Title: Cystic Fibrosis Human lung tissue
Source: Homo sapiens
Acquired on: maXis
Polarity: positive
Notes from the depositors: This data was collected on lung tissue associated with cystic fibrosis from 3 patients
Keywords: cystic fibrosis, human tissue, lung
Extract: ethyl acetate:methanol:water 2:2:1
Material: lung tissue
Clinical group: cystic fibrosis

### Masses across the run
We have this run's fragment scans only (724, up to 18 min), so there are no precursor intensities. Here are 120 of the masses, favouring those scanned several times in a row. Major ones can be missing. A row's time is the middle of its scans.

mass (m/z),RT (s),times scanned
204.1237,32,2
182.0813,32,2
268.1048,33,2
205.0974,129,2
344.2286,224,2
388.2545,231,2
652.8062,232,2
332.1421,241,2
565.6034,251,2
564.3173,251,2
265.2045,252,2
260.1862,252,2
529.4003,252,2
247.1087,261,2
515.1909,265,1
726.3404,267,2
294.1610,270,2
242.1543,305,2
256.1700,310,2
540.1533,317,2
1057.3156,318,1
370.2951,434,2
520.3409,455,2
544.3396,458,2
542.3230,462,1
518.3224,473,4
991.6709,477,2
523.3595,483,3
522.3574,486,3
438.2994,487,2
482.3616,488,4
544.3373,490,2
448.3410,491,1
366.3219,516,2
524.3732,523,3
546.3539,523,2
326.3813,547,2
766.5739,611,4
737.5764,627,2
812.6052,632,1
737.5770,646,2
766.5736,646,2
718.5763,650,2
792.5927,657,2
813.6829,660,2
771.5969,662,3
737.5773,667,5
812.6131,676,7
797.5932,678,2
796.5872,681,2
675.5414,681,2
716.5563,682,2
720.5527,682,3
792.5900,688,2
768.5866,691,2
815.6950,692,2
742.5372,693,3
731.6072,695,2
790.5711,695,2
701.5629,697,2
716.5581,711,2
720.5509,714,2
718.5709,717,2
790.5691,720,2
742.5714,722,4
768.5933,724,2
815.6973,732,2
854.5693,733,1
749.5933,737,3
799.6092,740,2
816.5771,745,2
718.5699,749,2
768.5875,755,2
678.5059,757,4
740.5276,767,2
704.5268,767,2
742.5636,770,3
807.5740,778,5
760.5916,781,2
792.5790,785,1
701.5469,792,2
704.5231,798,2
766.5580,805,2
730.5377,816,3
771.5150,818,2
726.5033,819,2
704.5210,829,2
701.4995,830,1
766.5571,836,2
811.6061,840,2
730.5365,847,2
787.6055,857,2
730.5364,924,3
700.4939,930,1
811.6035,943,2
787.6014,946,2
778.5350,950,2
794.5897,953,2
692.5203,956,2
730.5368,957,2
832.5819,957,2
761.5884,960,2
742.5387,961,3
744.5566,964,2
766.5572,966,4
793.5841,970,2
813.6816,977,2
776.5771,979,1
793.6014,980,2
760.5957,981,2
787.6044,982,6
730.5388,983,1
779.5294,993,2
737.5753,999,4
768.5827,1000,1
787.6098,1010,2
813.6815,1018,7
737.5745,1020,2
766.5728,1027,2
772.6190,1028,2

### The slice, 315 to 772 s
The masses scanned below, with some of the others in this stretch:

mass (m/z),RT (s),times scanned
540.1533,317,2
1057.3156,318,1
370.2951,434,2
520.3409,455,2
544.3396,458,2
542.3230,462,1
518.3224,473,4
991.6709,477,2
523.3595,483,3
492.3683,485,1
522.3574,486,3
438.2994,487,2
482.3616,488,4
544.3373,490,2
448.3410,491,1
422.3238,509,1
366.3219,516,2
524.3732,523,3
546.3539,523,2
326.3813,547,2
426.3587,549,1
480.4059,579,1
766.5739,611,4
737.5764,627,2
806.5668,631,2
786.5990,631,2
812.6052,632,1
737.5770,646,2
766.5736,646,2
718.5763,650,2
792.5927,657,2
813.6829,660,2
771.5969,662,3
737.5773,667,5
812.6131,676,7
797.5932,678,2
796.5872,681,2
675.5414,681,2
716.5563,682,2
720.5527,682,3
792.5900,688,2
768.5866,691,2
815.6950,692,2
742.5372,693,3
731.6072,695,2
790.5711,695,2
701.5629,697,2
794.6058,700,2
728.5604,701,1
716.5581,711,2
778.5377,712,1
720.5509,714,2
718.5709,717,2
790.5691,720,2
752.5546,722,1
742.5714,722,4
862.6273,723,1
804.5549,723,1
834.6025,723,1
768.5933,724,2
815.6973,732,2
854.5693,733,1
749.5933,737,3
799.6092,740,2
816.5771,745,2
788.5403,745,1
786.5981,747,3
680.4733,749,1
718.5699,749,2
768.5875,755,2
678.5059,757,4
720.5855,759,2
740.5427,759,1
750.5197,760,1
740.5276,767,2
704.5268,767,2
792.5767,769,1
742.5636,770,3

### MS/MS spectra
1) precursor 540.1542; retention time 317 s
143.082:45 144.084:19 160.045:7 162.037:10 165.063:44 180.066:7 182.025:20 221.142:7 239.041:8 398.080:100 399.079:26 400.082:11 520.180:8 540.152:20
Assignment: Likely piperacillin, CCN1CCN(C(=O)NC(C(=O)NC2C(=O)N3C2SC(C)(C)C3C(=O)O)c2ccccc2)C(=O)C1=O or a close isomer (C23H27N5O7S, [M+Na]+). (p = 0.85) Likely class: Carboxylic acids and derivatives.

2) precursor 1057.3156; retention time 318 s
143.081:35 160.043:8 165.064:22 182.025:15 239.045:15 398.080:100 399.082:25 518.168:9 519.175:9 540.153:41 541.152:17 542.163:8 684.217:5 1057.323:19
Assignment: Elutes with scan 1, and the two masses fit one molecule, C23H27N5O7S, as [M+Na]+ there and [2M+Na]+ here. The ion is then C46H54N10NaO14S2+.

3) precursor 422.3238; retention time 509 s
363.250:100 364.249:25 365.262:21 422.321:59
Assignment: Neutral losses: C3H9N to 363.250. Assigned ions: 364.249 C19H35NNaO4+, 363.250 C20H36NaO4+. A weak lead: CAR 16:0, C23H45NO4, [M+Na]+. (p = 0.62)

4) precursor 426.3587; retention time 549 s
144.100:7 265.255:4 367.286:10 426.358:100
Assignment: Composition C25H48NO4+; not identified further. (p = 0.98) Likely class: Fatty Acyls.

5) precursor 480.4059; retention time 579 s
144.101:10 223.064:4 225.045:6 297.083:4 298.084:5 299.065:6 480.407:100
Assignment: Ion formula probably C29H54NO4+.

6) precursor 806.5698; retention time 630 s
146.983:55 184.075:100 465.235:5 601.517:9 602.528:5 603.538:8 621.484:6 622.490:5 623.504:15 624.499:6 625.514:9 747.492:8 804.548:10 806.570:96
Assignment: Ion C46H81NO8P+, likely [M+H]+ of C46H80NO8P; structure open. (p = 0.89) Likely class: Glycerophospholipids.

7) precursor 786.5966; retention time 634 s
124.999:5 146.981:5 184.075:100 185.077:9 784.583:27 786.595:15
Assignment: Ion formula probably C44H85NO8P+. A better scan would help confirm this. (p = 0.79)

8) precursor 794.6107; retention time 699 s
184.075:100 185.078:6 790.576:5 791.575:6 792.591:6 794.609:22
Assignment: Ion formula probably C46H85NO7P+. (p = 0.63) Likely class: Glycerophospholipids.

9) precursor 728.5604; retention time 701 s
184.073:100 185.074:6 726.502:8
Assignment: Ion formula probably C41H79NO7P+.

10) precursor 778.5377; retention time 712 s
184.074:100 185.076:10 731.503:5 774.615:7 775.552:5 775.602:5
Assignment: PC 36:6, C44H76NO8P, [M+H]+; phosphatidylcholine by its class-specific fragments.

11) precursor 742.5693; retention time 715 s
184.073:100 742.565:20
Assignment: Ion C42H81NO7P+, likely [M+H]+ of C42H80NO7P; structure open. A better scan would help confirm this. (p = 0.71)

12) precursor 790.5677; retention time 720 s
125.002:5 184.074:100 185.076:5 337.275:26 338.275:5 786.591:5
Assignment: Ion C42H81NO10P+, likely [M+H]+ of C42H80NO10P; structure open. (p = 0.89) Likely class: Glycerophospholipids.

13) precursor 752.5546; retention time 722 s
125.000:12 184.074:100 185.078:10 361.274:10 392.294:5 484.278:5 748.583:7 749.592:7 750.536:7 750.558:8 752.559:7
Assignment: Ion formula probably C43H79NO7P+. (p = 0.89) Likely class: Glycerophospholipids. A better scan would help confirm this.

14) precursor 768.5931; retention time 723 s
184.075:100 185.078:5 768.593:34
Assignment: Composition C44H83NO7P+; not identified further. (p = 0.99) Likely class: Glycerophospholipids.

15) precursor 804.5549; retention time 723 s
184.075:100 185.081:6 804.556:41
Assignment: Ion C46H79NO8P+, likely [M+H]+ of C46H78NO8P; structure open. (p = 0.82) Likely class: Glycerophospholipids.

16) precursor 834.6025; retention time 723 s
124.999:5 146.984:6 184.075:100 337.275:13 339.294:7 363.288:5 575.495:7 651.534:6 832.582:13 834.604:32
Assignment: Ion C48H85NO8P+, likely [M+H]+ of C48H84NO8P; structure open. (p = 0.78)

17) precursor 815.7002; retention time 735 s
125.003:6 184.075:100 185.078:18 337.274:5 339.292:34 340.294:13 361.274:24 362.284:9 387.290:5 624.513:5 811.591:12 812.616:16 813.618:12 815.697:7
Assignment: Fragments are those of a sphingomyelin. Mass fits SM 42:1;O2, C47H95N2O6P, as [M+H]+. Only the total of carbons and double bonds is known.

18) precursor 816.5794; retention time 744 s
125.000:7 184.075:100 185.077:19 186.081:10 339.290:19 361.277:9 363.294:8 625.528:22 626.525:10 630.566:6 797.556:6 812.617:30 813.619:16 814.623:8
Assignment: Likely the lipid PC 36:3;O2 (C44H82NO10P, [M+H]+). (p = 0.75)

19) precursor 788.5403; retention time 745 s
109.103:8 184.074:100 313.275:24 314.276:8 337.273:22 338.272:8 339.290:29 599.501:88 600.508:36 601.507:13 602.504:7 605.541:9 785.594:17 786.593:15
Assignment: Composition C42H79NO10P+; not identified further. (p = 0.95) Likely class: Glycerophospholipids.

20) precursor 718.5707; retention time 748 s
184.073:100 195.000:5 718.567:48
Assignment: Likely the lipid PC O-32:1 (C40H80NO7P, [M+H]+). (p = 0.82)

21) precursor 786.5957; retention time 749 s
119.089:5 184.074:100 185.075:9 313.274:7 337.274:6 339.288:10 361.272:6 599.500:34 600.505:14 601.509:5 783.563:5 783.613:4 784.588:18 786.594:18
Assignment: Ion formula probably C44H85NO8P+. A better scan would help confirm this. (p = 0.77)

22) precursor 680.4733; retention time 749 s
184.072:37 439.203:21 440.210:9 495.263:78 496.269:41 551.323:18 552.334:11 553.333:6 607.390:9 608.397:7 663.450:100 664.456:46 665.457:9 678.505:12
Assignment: Neutral losses: NH3 to 663.450. Ion formula probably C42H67NO4P+. (p = 0.83) Likely class: Organic phosphoric acids and derivatives.

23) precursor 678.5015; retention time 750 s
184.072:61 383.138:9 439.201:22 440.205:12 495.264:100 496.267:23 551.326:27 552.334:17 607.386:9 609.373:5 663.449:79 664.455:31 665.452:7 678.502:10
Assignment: Composition C36H73NO8P+; not identified further. Much of the strong signal is not assigned to this ion.

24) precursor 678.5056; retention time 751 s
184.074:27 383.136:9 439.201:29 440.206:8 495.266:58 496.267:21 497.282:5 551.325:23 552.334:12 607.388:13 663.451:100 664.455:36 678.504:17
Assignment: Composition C36H73NO8P+; not identified further. Much of the strong signal is not assigned to this ion.

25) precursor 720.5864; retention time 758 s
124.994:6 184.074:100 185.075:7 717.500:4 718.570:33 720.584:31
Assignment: Ion C40H83NO7P+, likely [M+H]+ of C40H82NO7P; structure open. (p = 0.75)

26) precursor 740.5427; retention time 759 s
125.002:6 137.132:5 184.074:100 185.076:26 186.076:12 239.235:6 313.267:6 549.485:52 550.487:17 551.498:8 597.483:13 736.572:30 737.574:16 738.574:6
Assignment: Ion formula probably C38H79NO10P+. This ion alone may not settle the call. (p = 0.74)

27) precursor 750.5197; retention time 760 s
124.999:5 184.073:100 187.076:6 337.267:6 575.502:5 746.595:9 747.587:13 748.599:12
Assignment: Peaks explained: 575.502 C37H67O4+, 187.076 C12H11O2+. Ion C39H77NO10P+, likely [M+H]+ of C39H76NO10P; structure open. (p = 0.79) Likely class: Glycerophospholipids.

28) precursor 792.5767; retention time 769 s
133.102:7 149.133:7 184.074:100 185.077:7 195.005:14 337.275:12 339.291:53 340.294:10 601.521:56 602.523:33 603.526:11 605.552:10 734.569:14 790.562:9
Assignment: Ion formula probably C42H83NO10P+. (p = 0.88) Likely class: Glycerophospholipids. A better scan would help confirm this.

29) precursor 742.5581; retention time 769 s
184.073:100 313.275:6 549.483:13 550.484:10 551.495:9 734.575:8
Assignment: Candidate ion formulas, none certain: C38H81NO10P+, score 0.09. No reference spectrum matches.

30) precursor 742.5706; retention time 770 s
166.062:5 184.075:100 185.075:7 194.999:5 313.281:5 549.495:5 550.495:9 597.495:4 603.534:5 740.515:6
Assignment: Ion formula probably C42H81NO7P+. A better scan would help confirm this. (p = 0.65)

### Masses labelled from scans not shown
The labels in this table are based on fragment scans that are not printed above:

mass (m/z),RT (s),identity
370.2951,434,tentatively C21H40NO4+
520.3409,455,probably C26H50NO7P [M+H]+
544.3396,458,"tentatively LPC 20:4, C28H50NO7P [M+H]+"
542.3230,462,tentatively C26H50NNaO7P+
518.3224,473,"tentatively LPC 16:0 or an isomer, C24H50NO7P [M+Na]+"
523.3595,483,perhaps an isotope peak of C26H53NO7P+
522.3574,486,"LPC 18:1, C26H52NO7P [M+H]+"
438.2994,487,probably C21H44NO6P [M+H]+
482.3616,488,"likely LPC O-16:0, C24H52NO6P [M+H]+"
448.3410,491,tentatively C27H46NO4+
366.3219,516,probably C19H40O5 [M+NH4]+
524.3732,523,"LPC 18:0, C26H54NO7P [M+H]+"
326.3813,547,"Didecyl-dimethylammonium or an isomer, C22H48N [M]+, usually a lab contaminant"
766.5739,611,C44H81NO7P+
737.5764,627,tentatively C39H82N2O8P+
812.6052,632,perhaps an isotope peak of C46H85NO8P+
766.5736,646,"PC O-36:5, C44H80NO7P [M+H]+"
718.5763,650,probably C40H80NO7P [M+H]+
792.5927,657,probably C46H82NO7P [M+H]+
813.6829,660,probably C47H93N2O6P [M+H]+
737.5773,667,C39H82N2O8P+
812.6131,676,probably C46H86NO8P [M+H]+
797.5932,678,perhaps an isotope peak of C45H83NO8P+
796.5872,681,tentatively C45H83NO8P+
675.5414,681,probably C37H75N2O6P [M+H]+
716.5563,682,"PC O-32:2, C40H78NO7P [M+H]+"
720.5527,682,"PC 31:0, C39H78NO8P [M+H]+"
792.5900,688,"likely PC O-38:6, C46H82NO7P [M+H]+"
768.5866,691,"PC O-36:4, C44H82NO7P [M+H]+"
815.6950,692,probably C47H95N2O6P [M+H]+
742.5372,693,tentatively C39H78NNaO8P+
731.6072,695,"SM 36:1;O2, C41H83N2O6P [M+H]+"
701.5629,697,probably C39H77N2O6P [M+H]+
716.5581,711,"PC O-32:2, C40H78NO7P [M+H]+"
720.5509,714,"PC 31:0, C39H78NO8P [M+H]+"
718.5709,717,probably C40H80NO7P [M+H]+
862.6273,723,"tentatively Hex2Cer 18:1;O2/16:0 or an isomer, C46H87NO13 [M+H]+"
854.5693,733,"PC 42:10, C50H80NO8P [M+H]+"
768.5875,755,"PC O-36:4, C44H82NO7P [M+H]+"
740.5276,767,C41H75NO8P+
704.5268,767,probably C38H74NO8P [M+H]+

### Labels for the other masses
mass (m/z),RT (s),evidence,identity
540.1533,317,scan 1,"likely piperacillin or an isomer, C23H27N5O7S [M+Na]+"
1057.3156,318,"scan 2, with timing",probably [2M+Na]+ of the molecule that gives 540.1533 (likely piperacillin or an isomer)
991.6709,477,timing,probably [2M+H]+ of the molecule that gives 518.3224 (tentatively LPC 16:0 or an isomer)
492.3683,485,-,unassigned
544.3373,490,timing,probably [M+Na]+ of the molecule that gives 522.3574 (LPC 18:1)
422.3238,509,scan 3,"tentatively CAR 16:0, C23H45NO4 [M+Na]+"
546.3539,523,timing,probably [M+Na]+ of the molecule that gives 524.3732 (LPC 18:0)
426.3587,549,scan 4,C25H48NO4+
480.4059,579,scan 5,tentatively C29H54NO4+
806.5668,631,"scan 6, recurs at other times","probably C46H80NO8P [M+H]+ (perhaps background, or a peak's tail)"
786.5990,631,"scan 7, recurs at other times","tentatively C44H85NO8P+ (perhaps background, or a peak's tail)"
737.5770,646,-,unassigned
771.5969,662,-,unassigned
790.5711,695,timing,probably [M+Na]+ of the molecule that gives 768.5866 (PC O-36:4)
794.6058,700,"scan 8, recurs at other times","tentatively C46H85NO7P+ (perhaps background, or a peak's tail)"
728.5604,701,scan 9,tentatively C41H79NO7P+
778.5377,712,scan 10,"PC 36:6, C44H76NO8P [M+H]+"
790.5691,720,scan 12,probably C42H80NO10P [M+H]+
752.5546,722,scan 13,tentatively C43H79NO7P+
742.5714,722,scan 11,probably C42H80NO7P [M+H]+
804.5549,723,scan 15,probably C46H78NO8P [M+H]+
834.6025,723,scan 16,probably C48H84NO8P [M+H]+
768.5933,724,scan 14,C44H83NO7P+
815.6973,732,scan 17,"SM 42:1;O2, C47H95N2O6P [M+H]+"
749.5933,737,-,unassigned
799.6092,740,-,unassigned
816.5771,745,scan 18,"likely PC 36:3;O2, C44H82NO10P [M+H]+"
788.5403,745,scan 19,C42H79NO10P+
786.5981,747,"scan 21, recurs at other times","tentatively C44H85NO8P+ (perhaps background, or a peak's tail)"
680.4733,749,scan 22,tentatively C42H67NO4P+
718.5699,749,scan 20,"likely PC O-32:1, C40H80NO7P [M+H]+"
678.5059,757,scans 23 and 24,probably C36H73NO8P+ (the spectrum may be mixed)
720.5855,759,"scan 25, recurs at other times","probably C40H82NO7P [M+H]+ (perhaps background, or a peak's tail)"
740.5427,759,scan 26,tentatively C38H79NO10P+
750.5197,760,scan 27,probably C39H76NO10P [M+H]+
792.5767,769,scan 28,tentatively C42H83NO10P+
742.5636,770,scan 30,tentatively C42H81NO7P+

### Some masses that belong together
- At 317 s, 2 masses probably come from one molecule, likely piperacillin or an isomer (C23H27N5O7S): 540.1533 [M+Na]+ and 1057.3156 [2M+Na]+.
- At 473 s, 2 masses probably come from one molecule, tentatively LPC 16:0 or an isomer (C24H50NO7P): 518.3224 [M+Na]+ and 991.6709 [2M+H]+.
- At 486 s, 2 masses probably come from one molecule, LPC 18:1 (C26H52NO7P): 522.3574 [M+H]+ and 544.3373 [M+Na]+.
- At 523 s, 2 masses probably come from one molecule, LPC 18:0 (C26H54NO7P): 524.3732 [M+H]+ and 546.3539 [M+Na]+.
- At 691 s, 2 masses probably come from one molecule, PC O-36:4 (C44H82NO7P): 768.5866 [M+H]+ and 790.5711 [M+Na]+.